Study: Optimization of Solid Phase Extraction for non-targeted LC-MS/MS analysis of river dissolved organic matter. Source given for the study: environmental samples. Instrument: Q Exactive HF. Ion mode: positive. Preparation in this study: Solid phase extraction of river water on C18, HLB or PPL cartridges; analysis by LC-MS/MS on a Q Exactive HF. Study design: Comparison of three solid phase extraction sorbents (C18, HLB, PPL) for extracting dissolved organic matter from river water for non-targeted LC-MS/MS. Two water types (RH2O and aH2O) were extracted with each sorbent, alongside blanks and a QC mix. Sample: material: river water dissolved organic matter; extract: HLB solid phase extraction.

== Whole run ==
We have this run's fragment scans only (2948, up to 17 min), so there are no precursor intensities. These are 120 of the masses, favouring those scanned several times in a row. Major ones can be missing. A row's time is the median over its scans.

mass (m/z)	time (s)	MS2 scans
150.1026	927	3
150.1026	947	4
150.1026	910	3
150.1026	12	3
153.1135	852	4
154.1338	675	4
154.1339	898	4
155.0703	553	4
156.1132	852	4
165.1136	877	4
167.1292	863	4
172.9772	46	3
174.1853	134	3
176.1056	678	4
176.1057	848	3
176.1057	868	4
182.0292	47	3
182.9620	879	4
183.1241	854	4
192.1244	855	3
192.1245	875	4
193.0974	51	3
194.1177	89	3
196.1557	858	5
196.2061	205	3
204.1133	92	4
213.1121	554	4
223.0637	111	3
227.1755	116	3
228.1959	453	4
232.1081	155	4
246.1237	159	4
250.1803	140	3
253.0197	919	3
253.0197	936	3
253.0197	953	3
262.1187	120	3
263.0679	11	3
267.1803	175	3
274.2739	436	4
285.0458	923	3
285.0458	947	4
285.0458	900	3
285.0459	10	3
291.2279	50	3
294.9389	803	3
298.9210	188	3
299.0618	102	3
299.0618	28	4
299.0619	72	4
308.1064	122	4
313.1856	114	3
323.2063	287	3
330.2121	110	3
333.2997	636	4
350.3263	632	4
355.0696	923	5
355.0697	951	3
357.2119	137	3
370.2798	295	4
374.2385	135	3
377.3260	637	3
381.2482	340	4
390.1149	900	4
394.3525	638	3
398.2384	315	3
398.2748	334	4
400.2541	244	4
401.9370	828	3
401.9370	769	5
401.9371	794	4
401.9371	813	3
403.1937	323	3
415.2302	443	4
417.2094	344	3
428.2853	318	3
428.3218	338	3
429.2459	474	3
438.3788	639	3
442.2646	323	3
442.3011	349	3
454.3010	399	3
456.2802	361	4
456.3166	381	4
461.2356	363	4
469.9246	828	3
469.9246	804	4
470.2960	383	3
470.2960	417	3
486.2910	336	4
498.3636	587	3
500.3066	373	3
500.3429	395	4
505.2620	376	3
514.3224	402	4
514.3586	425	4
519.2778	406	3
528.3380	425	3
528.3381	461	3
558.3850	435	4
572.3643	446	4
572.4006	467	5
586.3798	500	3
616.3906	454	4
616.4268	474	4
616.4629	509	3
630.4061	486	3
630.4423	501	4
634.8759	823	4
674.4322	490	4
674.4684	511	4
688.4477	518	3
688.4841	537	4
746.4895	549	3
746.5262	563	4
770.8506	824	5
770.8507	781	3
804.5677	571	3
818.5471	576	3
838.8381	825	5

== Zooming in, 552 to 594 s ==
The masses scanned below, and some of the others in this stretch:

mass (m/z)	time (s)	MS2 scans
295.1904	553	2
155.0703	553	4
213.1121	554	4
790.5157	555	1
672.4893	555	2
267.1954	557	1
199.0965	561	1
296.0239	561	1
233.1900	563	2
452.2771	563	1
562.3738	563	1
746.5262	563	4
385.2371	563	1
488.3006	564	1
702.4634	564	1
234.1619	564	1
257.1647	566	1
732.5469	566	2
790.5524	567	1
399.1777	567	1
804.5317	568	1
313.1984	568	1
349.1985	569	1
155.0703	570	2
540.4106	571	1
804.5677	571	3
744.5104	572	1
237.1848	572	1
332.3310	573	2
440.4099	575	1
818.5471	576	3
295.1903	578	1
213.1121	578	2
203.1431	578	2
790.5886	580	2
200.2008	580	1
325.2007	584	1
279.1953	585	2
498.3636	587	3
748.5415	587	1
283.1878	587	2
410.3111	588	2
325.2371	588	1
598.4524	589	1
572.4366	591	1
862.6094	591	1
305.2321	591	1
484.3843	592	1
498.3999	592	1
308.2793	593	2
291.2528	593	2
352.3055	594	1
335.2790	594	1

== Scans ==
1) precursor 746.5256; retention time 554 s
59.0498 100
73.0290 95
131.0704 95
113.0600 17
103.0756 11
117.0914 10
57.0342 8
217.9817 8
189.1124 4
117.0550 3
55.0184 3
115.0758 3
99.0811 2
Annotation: [M+NH4]+ of C36H72O14; best candidate, uncertain: CC(O)COC(C)COC(C)COC(C)COC(C)COC(C)COC(C)COC(C)COC(C)COC(C)COC(C)COCCC(=O)O.
Candidates for C36H72O14 [M+NH4]+, with the chance of each:
- CC(O)COC(C)COC(C)COC(C)COC(C)COC(C)COC(C)COC(C)COC(C)COC(C)COC(C)COCCC(=O)O: 0.66
- something else: 0.34
Peak formulas, by exact mass:
- m/z 57.0342 C3H5O+
- m/z 59.0498 C3H7O+
- m/z 73.0290 C3H5O2+
- m/z 103.0756 C5H11O2+
- m/z 113.0600 C6H9O2+
- m/z 117.0914 C6H13O2+
- m/z 131.0704 C6H11O3+
- m/z 189.1124 C9H17O4+

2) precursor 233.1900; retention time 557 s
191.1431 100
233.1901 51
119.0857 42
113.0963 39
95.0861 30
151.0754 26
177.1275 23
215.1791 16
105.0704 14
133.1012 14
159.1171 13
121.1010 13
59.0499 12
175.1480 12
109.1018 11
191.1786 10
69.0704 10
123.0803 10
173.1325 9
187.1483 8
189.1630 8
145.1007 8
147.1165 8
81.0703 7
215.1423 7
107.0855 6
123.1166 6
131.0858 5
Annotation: Composition C16H25O+; not identified further.
Peak formulas, by exact mass:
- m/z 59.0499 C3H7O+
- m/z 69.0704 C5H9+
- m/z 81.0703 C6H9+
- m/z 95.0861 C7H11+
- m/z 105.0704 C8H9+
- m/z 107.0855 C8H11+
- m/z 109.1018 C8H13+
- m/z 113.0963 C7H13O+
- m/z 119.0857 C9H11+
- m/z 121.1010 C9H13+
- m/z 123.0803 C8H11O+
- m/z 123.1166 C9H15+
- m/z 131.0858 C10H11+
- m/z 133.1012 C10H13+
- m/z 145.1007 C11H13+ (loss of C5H12O)
- m/z 147.1165 C11H15+ (loss of C5H10O)
- m/z 159.1171 C12H15+ (loss of C4H10O)
- m/z 173.1325 C13H17+ (loss of C3H8O)
- m/z 175.1480 C13H19+ (loss of C3H6O)
- m/z 177.1275 C12H17O+ (loss of C4H8)
- m/z 187.1483 C14H19+ (loss of C2H6O)
- m/z 191.1431 C13H19O+ (loss of C3H6)
- m/z 215.1791 C16H23+ (loss of H2O)
- m/z 233.1901 C16H25O+ (precursor)

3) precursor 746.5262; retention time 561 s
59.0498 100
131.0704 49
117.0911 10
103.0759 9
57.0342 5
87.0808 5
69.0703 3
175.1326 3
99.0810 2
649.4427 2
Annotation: Ion C36H76NO14+, likely [M+NH4]+ of C36H72O14; structure open. Class: Organooxygen compounds.
Candidates for C36H72O14 [M+NH4]+, with the chance of each:
- CC(O)COC(C)COC(C)COC(C)COC(C)COC(C)COC(C)COC(C)COC(C)COC(C)COC(C)COCCC(=O)O: 0.15
- something else: 0.85
Peak formulas, by exact mass:
- m/z 57.0342 C3H5O+
- m/z 59.0498 C3H7O+
- m/z 87.0808 C5H11O+
- m/z 103.0759 C5H11O2+
- m/z 117.0911 C6H13O2+
- m/z 131.0704 C6H11O3+

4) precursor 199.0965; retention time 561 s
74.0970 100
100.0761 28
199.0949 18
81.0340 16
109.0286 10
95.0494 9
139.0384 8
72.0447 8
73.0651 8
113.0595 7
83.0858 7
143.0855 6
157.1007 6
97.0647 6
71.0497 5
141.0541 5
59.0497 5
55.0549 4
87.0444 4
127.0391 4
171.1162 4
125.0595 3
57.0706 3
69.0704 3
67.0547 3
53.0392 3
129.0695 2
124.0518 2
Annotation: Best ion formula, uncertain: C10H15O4+. Some main peaks are unassigned, so the spectrum may be mixed.

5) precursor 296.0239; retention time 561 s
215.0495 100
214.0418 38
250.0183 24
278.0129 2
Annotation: Likely Diclofenac, O=C(O)Cc1ccccc1Nc1c(Cl)cccc1Cl (C14H11Cl2NO2, [M+H]+).
Candidates for C14H11Cl2NO2 [M+H]+, with the chance of each:
- Diclofenac, O=C(O)Cc1ccccc1Nc1c(Cl)cccc1Cl: 0.80
- 2-[3-amino-2-(2,6-dichlorophenyl)phenyl]acetic acid, Nc1cccc(CC(=O)O)c1-c1c(Cl)cccc1Cl: 0.05
- something else: 0.15
Peak formulas, by exact mass:
- m/z 214.0418 C13H9ClN+ (loss of CH3ClO2)
- m/z 215.0495 C13H10ClN+•
- m/z 250.0183 C13H10Cl2N+ (loss of CH2O2)

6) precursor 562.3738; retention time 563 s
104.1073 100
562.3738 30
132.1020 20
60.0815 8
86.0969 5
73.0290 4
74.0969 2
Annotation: [M+H]+ of C32H51NO7; a weak lead is LDGCC 22:6, CCC=CCC=CCC=CCC=CCC=CCC=CCCC(=O)OCC(O)COC(OCC[N+](C)(C)C)C(=O)[O-] or something close to it.
Peak formulas, by exact mass:
- m/z 60.0815 C3H10N+
- m/z 73.0290 C3H5O2+
- m/z 86.0969 C5H12N+
- m/z 104.1073 C5H14NO+
- m/z 132.1020 C6H14NO2+
- m/z 562.3738 C32H52NO7+ (precursor)

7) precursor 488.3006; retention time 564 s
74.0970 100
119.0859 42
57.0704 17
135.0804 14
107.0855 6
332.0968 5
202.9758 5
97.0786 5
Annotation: Candidate ion formulas, none certain: C28H42NO6+ 0.88. Under C28H42NO6+: assigned product ions: 135.0804 C9H11O+, 119.0859 C9H11+, 107.0855 C8H11+, 74.0970 C4H12N+, 57.0704 C4H9+. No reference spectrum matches.

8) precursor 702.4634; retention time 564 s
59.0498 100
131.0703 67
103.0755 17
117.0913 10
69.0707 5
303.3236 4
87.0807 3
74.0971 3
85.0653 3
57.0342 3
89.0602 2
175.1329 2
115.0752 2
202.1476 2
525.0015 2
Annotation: Ion C33H68NO14+, likely [M+NH4]+ of C33H64O14; structure open.
Peak formulas, by exact mass:
- m/z 59.0498 C3H7O+
- m/z 69.0707 C5H9+
- m/z 103.0755 C5H11O2+
- m/z 117.0913 C6H13O2+
- m/z 131.0703 C6H11O3+

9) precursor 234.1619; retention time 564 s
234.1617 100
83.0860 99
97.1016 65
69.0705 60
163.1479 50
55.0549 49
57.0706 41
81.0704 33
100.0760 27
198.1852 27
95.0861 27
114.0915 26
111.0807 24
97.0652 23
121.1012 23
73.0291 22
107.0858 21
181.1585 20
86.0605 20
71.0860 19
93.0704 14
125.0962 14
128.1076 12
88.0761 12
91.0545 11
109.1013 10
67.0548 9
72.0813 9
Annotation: Best ion formula, uncertain: C12H25ClNO+.
Candidates for C12H24ClNO [M+H]+, with the chance of each:
- 12-chlorododecanamide, NC(=O)CCCCCCCCCCCCl: 0.37
- something else: 0.63
Peak formulas, by exact mass:
- m/z 55.0549 C4H7+
- m/z 57.0706 C4H9+
- m/z 67.0548 C5H7+
- m/z 69.0705 C5H9+
- m/z 71.0860 C5H11+
- m/z 72.0813 C4H10N+
- m/z 81.0704 C6H9+
- m/z 83.0860 C6H11+
- m/z 86.0605 C4H8NO+
- m/z 88.0761 C4H10NO+
- m/z 93.0704 C7H9+
- m/z 95.0861 C7H11+
- m/z 97.0652 C6H9O+
- m/z 97.1016 C7H13+
- m/z 100.0760 C5H10NO+
- m/z 107.0858 C8H11+
- m/z 109.1013 C8H13+
- m/z 111.0807 C7H11O+
- m/z 114.0915 C6H12NO+
- m/z 121.1012 C9H13+
- m/z 125.0962 C8H13O+
- m/z 128.1076 C7H14NO+
- m/z 198.1852 C12H24NO+ (loss of HCl)
- m/z 234.1617 C12H25ClNO+ (precursor)

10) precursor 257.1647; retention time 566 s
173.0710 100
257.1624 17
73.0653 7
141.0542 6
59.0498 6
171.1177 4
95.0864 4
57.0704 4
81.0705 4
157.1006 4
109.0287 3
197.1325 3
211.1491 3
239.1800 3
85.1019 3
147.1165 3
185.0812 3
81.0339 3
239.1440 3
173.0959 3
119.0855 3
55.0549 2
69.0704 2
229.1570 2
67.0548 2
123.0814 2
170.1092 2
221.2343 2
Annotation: Best ion formula, uncertain: C16H21N2O+.
Peak formulas, by exact mass:
- m/z 59.0498 C3H7O+
- m/z 73.0653 C4H9O+
- m/z 95.0864 C7H11+
- m/z 171.1177 C13H15+ (loss of C3H6N2O)
- m/z 173.0710 C10H9N2O+ (loss of C6H12)
- m/z 257.1624 C16H21N2O+ (precursor)

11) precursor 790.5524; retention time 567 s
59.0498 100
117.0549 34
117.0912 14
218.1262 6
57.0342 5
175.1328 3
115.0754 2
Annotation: Best ion formula, uncertain: C38H80NO15+. The call may need more than this one scan.
Peak formulas, by exact mass:
- m/z 57.0342 C3H5O+
- m/z 59.0498 C3H7O+
- m/z 117.0549 C5H9O3+
- m/z 117.0912 C6H13O2+

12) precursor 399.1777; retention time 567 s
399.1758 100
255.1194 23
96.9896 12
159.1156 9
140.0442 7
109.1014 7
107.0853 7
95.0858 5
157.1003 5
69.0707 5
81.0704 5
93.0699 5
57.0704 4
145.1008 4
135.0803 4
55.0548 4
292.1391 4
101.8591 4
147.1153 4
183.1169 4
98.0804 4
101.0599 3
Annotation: Small ions: 135.0803 C9H11O+, 109.1014 C8H13+, 107.0853 C8H11+, 101.0599 C5H9O2+, 95.0858 C7H11+, 93.0699 C7H9+, 81.0704 C6H9+, 57.0704 C4H9+, 55.0548 C4H7+. No confident formula. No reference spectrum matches.

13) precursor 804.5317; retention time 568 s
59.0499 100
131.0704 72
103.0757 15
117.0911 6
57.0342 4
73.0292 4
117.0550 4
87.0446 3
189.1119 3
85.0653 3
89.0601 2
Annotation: Small ions: 131.0704 C6H11O3+, 117.0911 C6H13O2+, 103.0757 C5H11O2+. No confident formula. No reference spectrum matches.

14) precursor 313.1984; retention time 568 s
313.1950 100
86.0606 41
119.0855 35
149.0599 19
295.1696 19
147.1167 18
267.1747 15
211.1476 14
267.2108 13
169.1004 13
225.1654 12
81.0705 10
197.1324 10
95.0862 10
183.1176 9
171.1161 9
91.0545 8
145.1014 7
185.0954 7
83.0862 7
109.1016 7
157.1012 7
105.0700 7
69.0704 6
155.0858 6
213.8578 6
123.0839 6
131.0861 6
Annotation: Small ions: 157.1012 C12H13+, 155.0858 C12H11+, 147.1167 C11H15+, 145.1014 C11H13+, 131.0861 C10H11+, 119.0855 C9H11+, 109.1016 C8H13+, 105.0700 C8H9+, 95.0862 C7H11+, 91.0545 C7H7+, 86.0606 C4H8NO+, 83.0862 C6H11+, 81.0705 C6H9+, 69.0704 C5H9+. Commonly read as 91.0545 (benzyl or tropylium), though other structures fit. No confident formula. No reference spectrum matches.

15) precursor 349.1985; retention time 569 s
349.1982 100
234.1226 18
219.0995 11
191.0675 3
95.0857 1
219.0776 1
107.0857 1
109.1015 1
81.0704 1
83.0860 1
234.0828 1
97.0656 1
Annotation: Best ion formula, uncertain: C18H30NaO5+. Another ion of the same compound would help confirm this.
Peak formulas, by exact mass:
- m/z 95.0857 C7H11+
- m/z 107.0857 C8H11+
- m/z 191.0675 C9H12NaO3+
- m/z 219.0995 C11H16NaO3+
- m/z 349.1982 C18H30NaO5+ (precursor)

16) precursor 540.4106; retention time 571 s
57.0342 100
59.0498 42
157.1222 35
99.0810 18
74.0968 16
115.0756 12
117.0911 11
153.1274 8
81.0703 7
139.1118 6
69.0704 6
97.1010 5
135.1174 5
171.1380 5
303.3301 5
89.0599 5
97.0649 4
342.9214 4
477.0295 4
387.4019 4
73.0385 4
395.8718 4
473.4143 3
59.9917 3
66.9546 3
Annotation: Ion C27H58NO9+, likely [M+NH4]+ of C27H54O9; structure open.
Candidates for C27H54O9 [M+NH4]+, with the chance of each:
- C=CCOCC(C)OCC(C)OCC(C)OCC(C)OCC(C)OCC(C)OCC(C)OCC(C)O (in silico): 0.19
- C=CCOC(C)COC(C)COC(C)COC(C)COC(C)COC(C)COC(C)COC(C)CO (in silico): 0.03
- something else: 0.78
Peak formulas, by exact mass:
- m/z 57.0342 C3H5O+
- m/z 59.0498 C3H7O+
- m/z 69.0704 C5H9+
- m/z 81.0703 C6H9+
- m/z 89.0599 C4H9O2+
- m/z 97.0649 C6H9O+
- m/z 97.1010 C7H13+
- m/z 99.0810 C6H11O+
- m/z 115.0756 C6H11O2+
- m/z 117.0911 C6H13O2+
- m/z 135.1174 C10H15+
- m/z 139.1118 C9H15O+
- m/z 153.1274 C10H17O+
- m/z 157.1222 C9H17O2+
- m/z 171.1380 C10H19O2+

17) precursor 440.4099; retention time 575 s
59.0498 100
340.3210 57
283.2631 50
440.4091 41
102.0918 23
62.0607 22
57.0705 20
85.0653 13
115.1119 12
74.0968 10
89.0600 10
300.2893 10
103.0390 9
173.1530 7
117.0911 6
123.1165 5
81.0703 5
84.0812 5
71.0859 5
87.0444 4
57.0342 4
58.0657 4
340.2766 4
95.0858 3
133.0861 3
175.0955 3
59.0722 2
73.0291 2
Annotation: Best ion formula, uncertain: C27H54NO3+.
Peak formulas, by exact mass:
- m/z 57.0705 C4H9+
- m/z 59.0498 C3H7O+
- m/z 62.0607 C2H8NO+
- m/z 71.0859 C5H11+
- m/z 74.0968 C4H12N+
- m/z 81.0703 C6H9+
- m/z 84.0812 C5H10N+
- m/z 85.0653 C5H9O+
- m/z 87.0444 C4H7O2+
- m/z 102.0918 C5H12NO+
- m/z 103.0390 C4H7O3+
- m/z 115.1119 C7H15O+
- m/z 117.0911 C6H13O2+
- m/z 123.1165 C9H15+
- m/z 173.1530 C10H21O2+
- m/z 283.2631 C18H35O2+
- m/z 300.2893 C18H38NO2+
- m/z 340.3210 C21H42NO2+
- m/z 440.4091 C27H54NO3+ (precursor)

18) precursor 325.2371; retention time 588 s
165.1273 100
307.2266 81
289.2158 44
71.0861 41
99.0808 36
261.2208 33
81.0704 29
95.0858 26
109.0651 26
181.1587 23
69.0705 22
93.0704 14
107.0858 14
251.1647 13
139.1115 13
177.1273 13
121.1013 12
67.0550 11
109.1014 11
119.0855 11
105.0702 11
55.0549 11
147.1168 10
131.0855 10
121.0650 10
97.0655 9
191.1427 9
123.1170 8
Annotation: Ion C19H33O4+, likely [M+H]+ of C19H32O4; structure open.
Peak formulas, by exact mass:
- m/z 55.0549 C4H7+
- m/z 67.0550 C5H7+
- m/z 69.0705 C5H9+
- m/z 71.0861 C5H11+
- m/z 81.0704 C6H9+
- m/z 93.0704 C7H9+
- m/z 95.0858 C7H11+
- m/z 97.0655 C6H9O+
- m/z 99.0808 C6H11O+
- m/z 105.0702 C8H9+
- m/z 107.0858 C8H11+
- m/z 109.0651 C7H9O+
- m/z 109.1014 C8H13+
- m/z 119.0855 C9H11+
- m/z 121.0650 C8H9O+
- m/z 121.1013 C9H13+
- m/z 123.1170 C9H15+
- m/z 131.0855 C10H11+
- m/z 139.1115 C9H15O+
- m/z 147.1168 C11H15+
- m/z 165.1273 C11H17O+
- m/z 177.1273 C12H17O+
- m/z 181.1587 C12H21O+
- m/z 191.1427 C13H19O+
- m/z 251.1647 C15H23O3+ (loss of C4H10O)
- m/z 261.2208 C18H29O+ (loss of CH2O2 + H2O)
- m/z 289.2158 C19H29O2+ (loss of 2 H2O)
- m/z 307.2266 C19H31O3+ (loss of H2O)

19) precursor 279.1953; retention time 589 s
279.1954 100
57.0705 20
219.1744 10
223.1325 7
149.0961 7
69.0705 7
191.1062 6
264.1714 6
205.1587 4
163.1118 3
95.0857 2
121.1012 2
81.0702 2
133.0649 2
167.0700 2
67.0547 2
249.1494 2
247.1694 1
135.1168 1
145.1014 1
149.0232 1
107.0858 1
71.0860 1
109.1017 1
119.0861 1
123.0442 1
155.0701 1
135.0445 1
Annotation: Ion C17H27O3+, likely [M+H]+ of C17H26O3; structure open.
Peak formulas, by exact mass:
- m/z 57.0705 C4H9+
- m/z 67.0547 C5H7+
- m/z 69.0705 C5H9+
- m/z 71.0860 C5H11+
- m/z 81.0702 C6H9+
- m/z 95.0857 C7H11+
- m/z 107.0858 C8H11+
- m/z 109.1017 C8H13+
- m/z 119.0861 C9H11+
- m/z 121.1012 C9H13+
- m/z 123.0442 C7H7O2+
- m/z 133.0649 C9H9O+
- m/z 135.1168 C10H15+
- m/z 145.1014 C11H13+
- m/z 149.0961 C10H13O+
- m/z 155.0701 C8H11O3+
- m/z 163.1118 C11H15O+
- m/z 167.0700 C9H11O3+
- m/z 191.1062 C12H15O2+ (loss of C5H12O)
- m/z 205.1587 C14H21O+ (loss of C3H6O2)
- m/z 219.1744 C15H23O+ (loss of C2H4O2)
- m/z 223.1325 C13H19O3+ (loss of C4H8)
- m/z 247.1694 C16H23O2+ (loss of CH4O)
- m/z 249.1494 C15H21O3+ (loss of C2H6)
- m/z 279.1954 C17H27O3+ (precursor)

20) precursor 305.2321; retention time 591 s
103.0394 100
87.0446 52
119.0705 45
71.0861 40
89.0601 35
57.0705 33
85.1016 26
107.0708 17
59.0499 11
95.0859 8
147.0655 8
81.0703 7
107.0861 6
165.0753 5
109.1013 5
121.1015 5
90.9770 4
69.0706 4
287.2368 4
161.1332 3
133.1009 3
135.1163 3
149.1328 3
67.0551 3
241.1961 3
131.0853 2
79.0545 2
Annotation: Best ion formula, uncertain: C16H33O5+.
Candidates for C16H32O5 [M+H]+, with the chance of each:
- 2-[2-(2-decoxyethoxy)ethoxy]acetic acid, CCCCCCCCCCOCCOCCOCC(=O)O (in silico): 0.15
- something else: 0.85
Peak formulas, by exact mass:
- m/z 57.0705 C4H9+
- m/z 59.0499 C3H7O+
- m/z 71.0861 C5H11+
- m/z 81.0703 C6H9+
- m/z 85.1016 C6H13+
- m/z 87.0446 C4H7O2+
- m/z 89.0601 C4H9O2+
- m/z 95.0859 C7H11+
- m/z 103.0394 C4H7O3+
- m/z 107.0708 C4H11O3+
- m/z 107.0861 C8H11+
- m/z 109.1013 C8H13+
- m/z 119.0705 C5H11O3+
- m/z 121.1015 C9H13+
- m/z 147.0655 C6H11O4+
- m/z 165.0753 C6H13O5+

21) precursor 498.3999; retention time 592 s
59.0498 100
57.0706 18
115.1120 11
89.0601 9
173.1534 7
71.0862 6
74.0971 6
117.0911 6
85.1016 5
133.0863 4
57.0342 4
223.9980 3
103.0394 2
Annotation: Ion C25H56NO8+, likely [M+NH4]+ of C25H52O8; structure open. Class: Organooxygen compounds.
Candidates for C25H52O8 [M+NH4]+, with the chance of each:
- CCCCOCC(C)OCC(C)OCC(C)OCC(C)OCC(C)OCC(C)OCC(C)O: 0.36
- CCCCOC(C)COC(C)COC(C)COC(C)COC(C)COC(C)COC(C)CO: 0.07
- CCC(C)OCC(C)OCC(C)OCC(C)OCC(C)OCC(C)OCC(C)OCC(C)O: 0.05
- CC(C)COC(C)COC(C)COC(C)COC(C)COC(C)COC(C)COC(C)CO: 0.04
- something else: 0.48
Peak formulas, by exact mass:
- m/z 57.0706 C4H9+
- m/z 59.0498 C3H7O+
- m/z 71.0862 C5H11+
- m/z 85.1016 C6H13+
- m/z 89.0601 C4H9O2+
- m/z 115.1120 C7H15O+
- m/z 117.0911 C6H13O2+
- m/z 173.1534 C10H21O2+

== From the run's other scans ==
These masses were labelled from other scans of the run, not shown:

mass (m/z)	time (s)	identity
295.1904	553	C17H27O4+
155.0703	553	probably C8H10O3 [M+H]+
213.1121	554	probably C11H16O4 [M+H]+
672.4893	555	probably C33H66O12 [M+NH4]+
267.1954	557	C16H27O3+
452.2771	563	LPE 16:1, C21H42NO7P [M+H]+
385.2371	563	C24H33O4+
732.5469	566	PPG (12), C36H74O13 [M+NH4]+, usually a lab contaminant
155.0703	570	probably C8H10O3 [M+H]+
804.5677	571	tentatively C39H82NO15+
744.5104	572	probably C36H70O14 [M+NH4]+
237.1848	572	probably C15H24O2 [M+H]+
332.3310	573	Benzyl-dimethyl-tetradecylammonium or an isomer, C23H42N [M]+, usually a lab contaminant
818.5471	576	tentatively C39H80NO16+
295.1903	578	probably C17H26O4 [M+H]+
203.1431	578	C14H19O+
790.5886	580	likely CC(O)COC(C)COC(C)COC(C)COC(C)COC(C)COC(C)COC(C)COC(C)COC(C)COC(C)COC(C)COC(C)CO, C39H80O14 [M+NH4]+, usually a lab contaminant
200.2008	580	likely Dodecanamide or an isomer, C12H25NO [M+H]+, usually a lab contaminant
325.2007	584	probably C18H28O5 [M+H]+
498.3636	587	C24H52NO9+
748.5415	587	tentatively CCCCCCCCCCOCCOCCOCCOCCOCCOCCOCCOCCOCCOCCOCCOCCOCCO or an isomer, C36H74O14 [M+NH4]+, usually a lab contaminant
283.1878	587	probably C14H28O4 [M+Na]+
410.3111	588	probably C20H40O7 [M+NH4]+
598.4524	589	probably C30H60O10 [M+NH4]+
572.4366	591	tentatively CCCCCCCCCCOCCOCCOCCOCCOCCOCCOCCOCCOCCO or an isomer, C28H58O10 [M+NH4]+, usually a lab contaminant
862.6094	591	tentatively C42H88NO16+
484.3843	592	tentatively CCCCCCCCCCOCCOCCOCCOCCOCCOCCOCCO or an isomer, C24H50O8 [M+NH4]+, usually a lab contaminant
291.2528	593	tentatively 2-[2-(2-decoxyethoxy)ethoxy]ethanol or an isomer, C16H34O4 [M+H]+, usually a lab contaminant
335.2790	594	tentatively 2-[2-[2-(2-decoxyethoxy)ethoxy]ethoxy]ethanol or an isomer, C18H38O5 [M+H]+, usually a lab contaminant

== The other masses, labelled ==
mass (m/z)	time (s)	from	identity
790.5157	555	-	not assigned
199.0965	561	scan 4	tentatively C10H15O4+ (the spectrum may be mixed)
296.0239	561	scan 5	likely Diclofenac, C14H11Cl2NO2 [M+H]+
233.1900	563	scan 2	C16H25O+
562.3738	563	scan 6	tentatively LDGCC 22:6 or an isomer, C32H51NO7 [M+H]+
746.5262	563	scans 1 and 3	tentatively CC(O)COC(C)COC(C)COC(C)COC(C)COC(C)COC(C)COC(C)COC(C)COC(C)COC(C)COCCC(=O)O, C36H72O14 [M+NH4]+, usually a lab contaminant
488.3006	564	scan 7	not assigned
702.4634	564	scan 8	probably C33H64O14 [M+NH4]+
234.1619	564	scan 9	tentatively C12H25ClNO+
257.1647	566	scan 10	tentatively C16H21N2O+
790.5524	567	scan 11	tentatively C38H80NO15+
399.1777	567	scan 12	not assigned
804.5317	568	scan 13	not assigned
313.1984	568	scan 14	not assigned
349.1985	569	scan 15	tentatively C18H30NaO5+
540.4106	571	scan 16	probably C27H54O9 [M+NH4]+
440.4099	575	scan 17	tentatively C27H54NO3+
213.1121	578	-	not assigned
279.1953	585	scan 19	probably C17H26O3 [M+H]+
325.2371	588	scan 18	probably C19H32O4 [M+H]+
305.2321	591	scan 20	tentatively C16H33O5+
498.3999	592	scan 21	probably C25H52O8 [M+NH4]+
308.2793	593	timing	probably [M+NH4]+ of the molecule that gives 291.2528 (tentatively 2-[2-(2-decoxyethoxy)ethoxy]ethanol or an isomer), usually a lab contaminant
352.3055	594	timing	probably [M+NH4]+ of the molecule that gives 335.2790 (C18H38O5), usually a lab contaminant

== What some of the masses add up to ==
- At 593 s, 2 masses probably come from one molecule, tentatively 2-[2-(2-decoxyethoxy)ethoxy]ethanol or an isomer (C16H34O4), usually a lab contaminant: 291.2528 [M+H]+ and 308.2793 [M+NH4]+.
- At 594 s, 2 masses probably come from one molecule, tentatively 2-[2-[2-(2-decoxyethoxy)ethoxy]ethoxy]ethanol or an isomer (C18H38O5), usually a lab contaminant: 335.2790 [M+H]+ and 352.3055 [M+NH4]+.